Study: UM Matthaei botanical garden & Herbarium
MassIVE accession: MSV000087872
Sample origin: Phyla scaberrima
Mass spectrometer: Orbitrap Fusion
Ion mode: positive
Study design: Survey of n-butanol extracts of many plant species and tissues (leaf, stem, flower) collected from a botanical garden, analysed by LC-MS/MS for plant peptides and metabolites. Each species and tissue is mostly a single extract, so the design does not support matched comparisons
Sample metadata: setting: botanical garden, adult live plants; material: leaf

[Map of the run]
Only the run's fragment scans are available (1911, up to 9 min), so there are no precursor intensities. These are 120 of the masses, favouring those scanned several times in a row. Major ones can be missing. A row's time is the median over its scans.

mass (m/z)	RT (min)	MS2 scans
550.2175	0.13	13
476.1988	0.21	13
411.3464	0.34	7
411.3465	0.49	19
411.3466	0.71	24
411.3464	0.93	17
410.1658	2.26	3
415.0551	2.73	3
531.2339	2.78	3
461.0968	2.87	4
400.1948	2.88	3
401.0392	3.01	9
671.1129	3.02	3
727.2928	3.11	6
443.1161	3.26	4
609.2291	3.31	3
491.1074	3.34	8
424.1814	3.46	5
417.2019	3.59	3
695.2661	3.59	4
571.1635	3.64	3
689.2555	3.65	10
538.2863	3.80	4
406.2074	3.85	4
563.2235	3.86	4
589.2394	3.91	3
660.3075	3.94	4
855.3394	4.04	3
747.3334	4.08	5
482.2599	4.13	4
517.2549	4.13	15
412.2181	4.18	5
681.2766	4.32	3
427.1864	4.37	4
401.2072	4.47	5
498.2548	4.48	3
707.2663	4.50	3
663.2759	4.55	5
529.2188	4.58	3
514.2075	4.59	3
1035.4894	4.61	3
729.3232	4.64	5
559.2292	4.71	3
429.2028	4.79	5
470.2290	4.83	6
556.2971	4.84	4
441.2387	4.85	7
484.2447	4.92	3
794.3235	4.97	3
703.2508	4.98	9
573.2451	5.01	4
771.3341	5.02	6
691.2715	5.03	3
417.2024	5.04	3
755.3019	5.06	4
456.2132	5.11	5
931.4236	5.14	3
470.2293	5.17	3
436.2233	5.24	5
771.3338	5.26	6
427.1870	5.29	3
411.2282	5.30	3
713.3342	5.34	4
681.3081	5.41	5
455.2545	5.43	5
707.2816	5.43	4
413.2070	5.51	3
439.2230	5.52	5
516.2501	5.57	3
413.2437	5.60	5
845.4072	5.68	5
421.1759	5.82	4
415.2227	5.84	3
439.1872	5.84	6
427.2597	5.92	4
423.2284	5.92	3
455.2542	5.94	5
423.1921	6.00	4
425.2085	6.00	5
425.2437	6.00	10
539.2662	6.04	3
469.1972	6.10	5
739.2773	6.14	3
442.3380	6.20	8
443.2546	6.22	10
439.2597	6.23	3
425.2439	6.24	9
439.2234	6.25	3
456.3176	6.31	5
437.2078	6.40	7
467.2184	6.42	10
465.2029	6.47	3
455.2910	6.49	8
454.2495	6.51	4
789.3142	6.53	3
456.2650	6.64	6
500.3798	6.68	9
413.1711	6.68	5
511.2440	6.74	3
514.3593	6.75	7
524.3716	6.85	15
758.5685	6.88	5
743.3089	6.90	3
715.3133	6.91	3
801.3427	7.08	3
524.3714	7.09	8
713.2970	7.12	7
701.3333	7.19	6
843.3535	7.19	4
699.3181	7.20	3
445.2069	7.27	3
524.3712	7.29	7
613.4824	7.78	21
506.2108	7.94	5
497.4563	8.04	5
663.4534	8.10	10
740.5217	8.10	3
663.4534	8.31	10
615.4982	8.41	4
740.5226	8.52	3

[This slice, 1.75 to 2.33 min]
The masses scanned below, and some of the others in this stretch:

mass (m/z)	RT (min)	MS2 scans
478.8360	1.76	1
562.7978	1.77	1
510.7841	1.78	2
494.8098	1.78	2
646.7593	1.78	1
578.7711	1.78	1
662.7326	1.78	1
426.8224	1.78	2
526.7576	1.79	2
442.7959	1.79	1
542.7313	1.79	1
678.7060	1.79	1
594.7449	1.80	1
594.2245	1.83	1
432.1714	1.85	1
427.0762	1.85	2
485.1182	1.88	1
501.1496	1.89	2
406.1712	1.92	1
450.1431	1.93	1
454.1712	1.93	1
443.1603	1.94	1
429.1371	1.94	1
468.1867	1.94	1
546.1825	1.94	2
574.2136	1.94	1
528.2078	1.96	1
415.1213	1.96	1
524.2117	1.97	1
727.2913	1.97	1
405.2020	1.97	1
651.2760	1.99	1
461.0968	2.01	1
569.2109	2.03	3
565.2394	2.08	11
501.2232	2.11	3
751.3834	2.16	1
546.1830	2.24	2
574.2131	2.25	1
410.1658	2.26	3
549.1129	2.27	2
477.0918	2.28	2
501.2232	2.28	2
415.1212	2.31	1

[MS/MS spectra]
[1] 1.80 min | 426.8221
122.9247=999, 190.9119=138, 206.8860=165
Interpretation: Reads as inorganic or metal-containing ion. Estimated probability 0.80.

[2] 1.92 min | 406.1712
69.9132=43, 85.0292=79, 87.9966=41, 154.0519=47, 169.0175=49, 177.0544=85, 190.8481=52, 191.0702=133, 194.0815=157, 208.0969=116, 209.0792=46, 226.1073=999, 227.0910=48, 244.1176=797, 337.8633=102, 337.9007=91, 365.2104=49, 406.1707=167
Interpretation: Losses from the precursor: C6H10O5 to 244.1176, C6H12O6 to 226.1073. Likely formula C17H27NO10 ([M+H]+, ion C17H28NO10+). Estimated probability 0.88.

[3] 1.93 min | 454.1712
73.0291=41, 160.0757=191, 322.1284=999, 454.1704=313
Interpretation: Fragment formulas: 322.1284 C16H20NO6+, 160.0757 C10H10NO+, 73.0291 C3H5O2+. Likely formula C21H27NO10 ([M+H]+, ion C21H28NO10+). Estimated probability 0.96. Likely class: Quinolines and derivatives.
Possible structures for C21H27NO10 [M+H]+ (probability):
  14% OC1COC(OCC2OC(OCc3ccc4ccccc4n3)C(O)C(O)C2O)C(O)C1O (in silico)
  4% OC1COC(OCC2OC(OCc3ccc4cccnc4c3)C(O)C(O)C2O)C(O)C1O (in silico)
  82% something else

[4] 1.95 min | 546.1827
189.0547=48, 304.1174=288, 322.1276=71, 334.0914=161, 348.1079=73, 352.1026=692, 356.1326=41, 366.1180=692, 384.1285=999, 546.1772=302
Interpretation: Formula candidates: C24H36NO9S2+, score 0.10. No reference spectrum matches.

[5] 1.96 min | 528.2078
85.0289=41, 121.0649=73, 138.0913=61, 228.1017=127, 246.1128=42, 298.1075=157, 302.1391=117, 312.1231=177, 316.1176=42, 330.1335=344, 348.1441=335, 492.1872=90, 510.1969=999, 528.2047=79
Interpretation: Peaks explained: 510.1969 C24H32NO11+, 348.1441 C18H22NO6+, 330.1335 C18H20NO5+. Likely formula C24H33NO12 ([M+H]+, ion C24H34NO12+). Estimated probability 0.99.

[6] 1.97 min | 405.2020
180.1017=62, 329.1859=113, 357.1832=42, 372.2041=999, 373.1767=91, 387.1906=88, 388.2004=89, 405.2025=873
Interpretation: Formula candidates: C21H29N2O6+, score 0.88. If right, neutral C21H28N2O6, [M+H]+. Under C21H29N2O6+: fragment formulas: 387.1906 C21H27N2O5+, 373.1767 C20H25N2O5+, 329.1859 C19H25N2O3+, 180.1017 C10H14NO2+. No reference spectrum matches.

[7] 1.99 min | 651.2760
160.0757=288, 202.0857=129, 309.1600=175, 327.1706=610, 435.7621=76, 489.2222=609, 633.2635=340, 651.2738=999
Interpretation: Fragment formulas: 489.2222 C25H33N2O8+, 327.1706 C19H23N2O3+, 309.1600 C19H21N2O2+, 160.0757 C10H10NO+. Likely formula C31H42N2O13 ([M+H]+, ion C31H43N2O13+). Estimated probability 0.95. Likely class: Macroline alkaloids.

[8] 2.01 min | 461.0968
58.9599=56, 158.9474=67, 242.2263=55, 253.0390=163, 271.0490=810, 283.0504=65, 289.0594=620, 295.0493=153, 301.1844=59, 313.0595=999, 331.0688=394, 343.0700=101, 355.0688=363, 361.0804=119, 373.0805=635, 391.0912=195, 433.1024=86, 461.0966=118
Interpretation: Reads as metal adduct ion. Estimated probability 0.74.

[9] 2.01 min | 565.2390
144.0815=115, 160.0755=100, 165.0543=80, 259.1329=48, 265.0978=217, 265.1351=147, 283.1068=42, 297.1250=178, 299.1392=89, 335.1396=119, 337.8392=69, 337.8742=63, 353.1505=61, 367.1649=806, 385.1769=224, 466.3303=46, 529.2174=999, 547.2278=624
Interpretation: Losses from the precursor: H2O to 547.2278, 2 H2O to 529.2174. Fragments: 547.2278 C27H35N2O10+, 529.2174 C27H33N2O9+, 385.1769 C21H25N2O5+, 367.1649 C21H23N2O4+, 265.0978 C16H13N2O2+, 144.0815 C10H10N+. Best ion formula, uncertain: C27H37N2O11+. Estimated probability 0.71.

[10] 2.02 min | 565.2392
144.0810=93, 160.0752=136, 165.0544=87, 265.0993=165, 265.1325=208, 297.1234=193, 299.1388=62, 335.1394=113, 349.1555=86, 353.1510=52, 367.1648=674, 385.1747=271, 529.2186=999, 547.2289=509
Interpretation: Losses from the precursor: H2O to 547.2289, 2 H2O to 529.2186. Best ion formula, uncertain: C27H37N2O11+. Estimated probability 0.71.

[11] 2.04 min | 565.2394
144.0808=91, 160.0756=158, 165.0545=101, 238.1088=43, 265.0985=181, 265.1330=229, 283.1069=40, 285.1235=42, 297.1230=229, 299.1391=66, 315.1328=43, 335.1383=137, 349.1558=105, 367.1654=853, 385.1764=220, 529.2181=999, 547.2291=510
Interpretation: Losses from the precursor: H2O to 547.2291, 2 H2O to 529.2181, C6H12O6 to 385.1764. Assigned ions: 529.2181 C27H33N2O9+, 367.1654 C21H23N2O4+. Best ion formula, uncertain: C27H37N2O11+. Estimated probability 0.71.

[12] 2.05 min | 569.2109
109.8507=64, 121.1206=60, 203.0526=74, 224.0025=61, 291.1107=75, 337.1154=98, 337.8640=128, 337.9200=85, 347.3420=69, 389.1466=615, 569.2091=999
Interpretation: Losses from the precursor: C6H12O6 to 389.1466. Likely formula C27H34N2O10 ([M+Na]+, ion C27H34N2NaO10+). Another ion of the same compound would help confirm this. Estimated probability 0.80.

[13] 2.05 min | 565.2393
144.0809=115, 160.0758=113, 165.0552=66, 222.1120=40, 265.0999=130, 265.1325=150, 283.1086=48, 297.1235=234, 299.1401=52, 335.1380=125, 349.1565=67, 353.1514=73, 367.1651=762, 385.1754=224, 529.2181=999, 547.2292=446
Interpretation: Losses from the precursor: H2O to 547.2292, 2 H2O to 529.2181, C6H12O6 to 385.1754. Peaks explained: 547.2292 C27H35N2O10+, 529.2181 C27H33N2O9+, 367.1651 C21H23N2O4+, 297.1235 C17H17N2O3+. Best ion formula, uncertain: C27H37N2O11+. Estimated probability 0.71.

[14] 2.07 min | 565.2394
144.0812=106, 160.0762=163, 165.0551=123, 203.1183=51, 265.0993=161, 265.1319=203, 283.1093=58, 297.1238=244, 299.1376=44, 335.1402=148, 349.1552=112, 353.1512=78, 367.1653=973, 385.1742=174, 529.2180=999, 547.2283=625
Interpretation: Losses from the precursor: H2O to 547.2283, 2 H2O to 529.2180. Fragments: 547.2283 C27H35N2O10+, 529.2180 C27H33N2O9+, 367.1653 C21H23N2O4+, 297.1238 C17H17N2O3+, 165.0551 C9H9O3+, 160.0762 C10H10NO+. Best ion formula, uncertain: C27H37N2O11+. Estimated probability 0.71.

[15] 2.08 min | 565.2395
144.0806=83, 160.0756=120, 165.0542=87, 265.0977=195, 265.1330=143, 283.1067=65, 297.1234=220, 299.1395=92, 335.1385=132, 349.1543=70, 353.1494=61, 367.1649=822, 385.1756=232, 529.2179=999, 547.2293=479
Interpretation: Losses from the precursor: H2O to 547.2293, 2 H2O to 529.2179, C6H12O6 to 385.1756. Assigned product ions: 547.2293 C27H35N2O10+, 529.2179 C27H33N2O9+, 367.1649 C21H23N2O4+. Best ion formula, uncertain: C27H37N2O11+. Estimated probability 0.71.

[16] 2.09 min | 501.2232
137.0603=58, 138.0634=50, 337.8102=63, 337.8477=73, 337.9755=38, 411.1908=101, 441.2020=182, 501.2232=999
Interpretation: Losses from the precursor: C2H4O2 to 441.2020. Peaks explained: 441.2020 C24H29N2O6+, 411.1908 C23H27N2O5+, 137.0603 C8H9O2+. Best ion formula, uncertain: C26H33N2O8+. Estimated probability 0.54.

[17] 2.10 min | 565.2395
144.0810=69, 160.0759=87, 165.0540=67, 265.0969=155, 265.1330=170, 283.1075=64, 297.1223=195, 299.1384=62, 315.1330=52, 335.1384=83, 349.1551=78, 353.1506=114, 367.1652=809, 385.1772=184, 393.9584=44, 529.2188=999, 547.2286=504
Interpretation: Losses from the precursor: H2O to 547.2286, 2 H2O to 529.2188, C6H12O6 to 385.1772. Fragment formulas: 547.2286 C27H35N2O10+, 529.2188 C27H33N2O9+, 385.1772 C21H25N2O5+, 367.1652 C21H23N2O4+, 265.1330 C17H17N2O+, 265.0969 C16H13N2O2+. Best ion formula, uncertain: C27H37N2O11+. Estimated probability 0.71.

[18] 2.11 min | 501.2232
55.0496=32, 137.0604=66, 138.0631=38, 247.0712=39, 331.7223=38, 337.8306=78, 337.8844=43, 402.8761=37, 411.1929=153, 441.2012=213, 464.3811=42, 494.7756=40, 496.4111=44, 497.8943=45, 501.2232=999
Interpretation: Losses from the precursor: C2H4O2 to 441.2012. The ion is C26H33N2O8+. A better scan would help confirm this.

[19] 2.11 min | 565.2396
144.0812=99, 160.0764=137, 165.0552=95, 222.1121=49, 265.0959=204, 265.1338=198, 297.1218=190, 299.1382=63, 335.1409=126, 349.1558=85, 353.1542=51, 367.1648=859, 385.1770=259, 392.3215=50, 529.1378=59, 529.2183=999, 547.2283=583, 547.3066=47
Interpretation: Losses from the precursor: H2O to 547.2283, 2 H2O to 529.2183, C6H12O6 to 385.1770. Fragment formulas: 547.2283 C27H35N2O10+, 529.2183 C27H33N2O9+, 385.1770 C21H25N2O5+, 367.1648 C21H23N2O4+. Best ion formula, uncertain: C27H37N2O11+. Estimated probability 0.71.

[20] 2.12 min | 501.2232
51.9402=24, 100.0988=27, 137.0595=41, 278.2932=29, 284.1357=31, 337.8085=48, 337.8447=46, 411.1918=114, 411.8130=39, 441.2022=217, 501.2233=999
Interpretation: Losses from the precursor: C2H4O2 to 441.2022. Peaks explained: 441.2022 C24H29N2O6+, 411.1918 C23H27N2O5+, 137.0595 C8H9O2+. Best ion formula, uncertain: C26H33N2O8+. Estimated probability 0.54.

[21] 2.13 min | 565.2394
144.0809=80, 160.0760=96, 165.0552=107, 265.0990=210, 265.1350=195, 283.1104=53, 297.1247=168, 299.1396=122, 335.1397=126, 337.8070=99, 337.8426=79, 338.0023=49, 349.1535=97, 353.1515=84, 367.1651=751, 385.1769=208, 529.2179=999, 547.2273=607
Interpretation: Losses from the precursor: 2 H2O to 529.2179, C6H12O6 to 385.1769. Assigned product ions: 529.2179 C27H33N2O9+, 367.1651 C21H23N2O4+. Best ion formula, uncertain: C27H37N2O11+. Estimated probability 0.71.

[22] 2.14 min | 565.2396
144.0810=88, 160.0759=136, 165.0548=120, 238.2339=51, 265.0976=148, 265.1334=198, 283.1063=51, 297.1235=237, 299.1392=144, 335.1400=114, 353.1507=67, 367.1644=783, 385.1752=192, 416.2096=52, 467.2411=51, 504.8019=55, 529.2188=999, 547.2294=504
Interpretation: Losses from the precursor: H2O to 547.2294, 2 H2O to 529.2188, C6H12O6 to 385.1752. Fragment formulas: 529.2188 C27H33N2O9+, 367.1644 C21H23N2O4+. Best ion formula, uncertain: C27H37N2O11+. Estimated probability 0.71.

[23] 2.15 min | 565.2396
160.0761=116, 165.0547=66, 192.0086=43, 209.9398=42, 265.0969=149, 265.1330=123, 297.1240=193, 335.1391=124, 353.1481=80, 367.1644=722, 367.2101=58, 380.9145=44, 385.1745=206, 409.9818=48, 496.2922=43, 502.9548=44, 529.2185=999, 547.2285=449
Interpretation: Losses from the precursor: H2O to 547.2285, 2 H2O to 529.2185. Best ion formula, uncertain: C27H37N2O11+. Estimated probability 0.71.

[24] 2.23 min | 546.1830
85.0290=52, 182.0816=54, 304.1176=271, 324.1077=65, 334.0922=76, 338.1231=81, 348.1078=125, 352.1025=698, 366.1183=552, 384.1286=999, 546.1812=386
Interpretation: Formula candidates: C23H32NO14+, score 0.32. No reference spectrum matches. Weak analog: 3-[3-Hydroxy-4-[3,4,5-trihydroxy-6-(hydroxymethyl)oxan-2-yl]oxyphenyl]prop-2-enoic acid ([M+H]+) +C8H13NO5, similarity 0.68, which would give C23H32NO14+.

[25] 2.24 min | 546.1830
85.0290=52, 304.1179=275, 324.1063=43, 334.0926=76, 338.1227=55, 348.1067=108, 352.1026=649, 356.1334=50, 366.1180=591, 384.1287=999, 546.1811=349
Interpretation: Formula candidates: C24H36NO9S2+, score 0.09. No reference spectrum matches.

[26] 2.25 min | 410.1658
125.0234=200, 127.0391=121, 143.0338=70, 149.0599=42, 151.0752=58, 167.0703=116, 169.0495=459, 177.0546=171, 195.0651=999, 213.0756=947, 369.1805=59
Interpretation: Peaks explained: 213.0756 C10H13O5+, 195.0651 C10H11O4+, 169.0495 C8H9O4+, 125.0234 C6H5O3+. Likely formula C16H24O11 ([M+NH4]+, ion C16H28NO11+). Estimated probability 0.99.
Possible structures for C16H24O11 [M+NH4]+ (probability):
  14% CC1OC(O)CC2C(C(=O)O)=COC(OC3OC(CO)C(O)C(O)C3O)C12 (in silico)
  3% CC(O)C1C(OC2OC(CO)C(O)C(O)C2O)OC=C2C(=O)OC(O)CC21 (in silico)
  83% something else

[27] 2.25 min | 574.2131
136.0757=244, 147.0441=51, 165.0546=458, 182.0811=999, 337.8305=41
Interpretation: Likely formula C25H35NO14 ([M+H]+, ion C25H36NO14+). Estimated probability 0.71.

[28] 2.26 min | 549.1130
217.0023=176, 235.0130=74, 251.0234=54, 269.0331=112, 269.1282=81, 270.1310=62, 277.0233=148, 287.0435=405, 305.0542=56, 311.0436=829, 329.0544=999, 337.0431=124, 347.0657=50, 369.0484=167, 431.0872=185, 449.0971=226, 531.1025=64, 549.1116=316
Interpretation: Assigned ions: 531.1025 C17H17F2N8O10+, 329.0544 C8H11F2N4O8+, 311.0436 C8H9F2N4O7+. Ion C17H19F2N8O11+; neutral C17H18F2N8O11, RDBE 12; structure open.

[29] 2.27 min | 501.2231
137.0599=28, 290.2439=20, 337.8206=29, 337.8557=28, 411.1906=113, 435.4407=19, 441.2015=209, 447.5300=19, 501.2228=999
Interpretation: Losses from the precursor: C2H4O2 to 441.2015. Peaks explained: 441.2015 C24H29N2O6+, 411.1906 C23H27N2O5+, 137.0599 C8H9O2+. Best ion formula, uncertain: C26H33N2O8+. Estimated probability 0.54.

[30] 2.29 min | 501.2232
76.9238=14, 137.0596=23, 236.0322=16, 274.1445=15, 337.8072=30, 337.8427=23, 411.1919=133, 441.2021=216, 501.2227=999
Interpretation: Losses from the precursor: C2H4O2 to 441.2021. Assigned ions: 441.2021 C24H29N2O6+, 411.1919 C23H27N2O5+, 137.0596 C8H9O2+. Best ion formula, uncertain: C26H33N2O8+. Estimated probability 0.54.

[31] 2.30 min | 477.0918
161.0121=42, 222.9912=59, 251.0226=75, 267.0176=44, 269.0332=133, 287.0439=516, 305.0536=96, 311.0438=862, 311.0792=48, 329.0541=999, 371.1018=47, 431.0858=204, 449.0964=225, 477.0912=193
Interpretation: Losses from the precursor: CO to 449.0964, CH2O2 to 431.0858. No formula scored well. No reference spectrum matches.

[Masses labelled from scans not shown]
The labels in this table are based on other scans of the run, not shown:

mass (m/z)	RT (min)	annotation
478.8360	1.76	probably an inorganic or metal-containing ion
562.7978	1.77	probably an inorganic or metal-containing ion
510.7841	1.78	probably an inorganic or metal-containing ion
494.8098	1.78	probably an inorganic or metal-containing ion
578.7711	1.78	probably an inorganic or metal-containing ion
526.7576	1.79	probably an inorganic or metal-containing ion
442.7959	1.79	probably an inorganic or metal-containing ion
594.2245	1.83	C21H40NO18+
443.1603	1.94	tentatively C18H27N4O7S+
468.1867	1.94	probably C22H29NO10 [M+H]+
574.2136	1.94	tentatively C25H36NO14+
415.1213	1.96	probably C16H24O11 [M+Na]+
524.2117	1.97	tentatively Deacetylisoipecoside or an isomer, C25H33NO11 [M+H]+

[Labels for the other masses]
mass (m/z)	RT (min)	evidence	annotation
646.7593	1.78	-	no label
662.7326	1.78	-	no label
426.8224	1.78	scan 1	probably an inorganic or metal-containing ion
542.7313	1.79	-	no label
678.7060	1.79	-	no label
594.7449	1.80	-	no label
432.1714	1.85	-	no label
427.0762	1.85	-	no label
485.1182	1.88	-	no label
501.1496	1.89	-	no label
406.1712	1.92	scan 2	probably C17H27NO10 [M+H]+
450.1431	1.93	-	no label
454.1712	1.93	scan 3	probably C21H27NO10 [M+H]+
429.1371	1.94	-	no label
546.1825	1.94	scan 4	no label
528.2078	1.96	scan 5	probably C24H33NO12 [M+H]+
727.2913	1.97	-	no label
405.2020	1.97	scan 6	no label
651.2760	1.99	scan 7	probably C31H42N2O13 [M+H]+
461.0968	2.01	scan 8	probably a metal adduct ion
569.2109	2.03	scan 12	probably C27H34N2O10 [M+Na]+
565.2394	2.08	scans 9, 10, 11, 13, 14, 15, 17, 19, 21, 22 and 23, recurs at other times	tentatively C27H37N2O11+ (perhaps background, or a peak's tail)
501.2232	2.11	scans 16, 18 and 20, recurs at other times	tentatively C26H33N2O8+ (perhaps background, or a peak's tail)
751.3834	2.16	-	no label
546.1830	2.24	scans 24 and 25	no label
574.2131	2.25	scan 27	probably C25H35NO14 [M+H]+
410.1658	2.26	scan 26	probably C16H24O11 [M+NH4]+
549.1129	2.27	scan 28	C17H19F2N8O11+
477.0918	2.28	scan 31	no label
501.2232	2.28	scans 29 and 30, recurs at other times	tentatively C26H33N2O8+ (perhaps background, or a peak's tail)
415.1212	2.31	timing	probably [M+Na]+ of the molecule that gives 410.1658 (C16H24O11)

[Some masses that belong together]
- At 2.26 min, 2 masses probably come from one molecule, C16H24O11: 410.1658 [M+NH4]+ and 415.1212 [M+Na]+.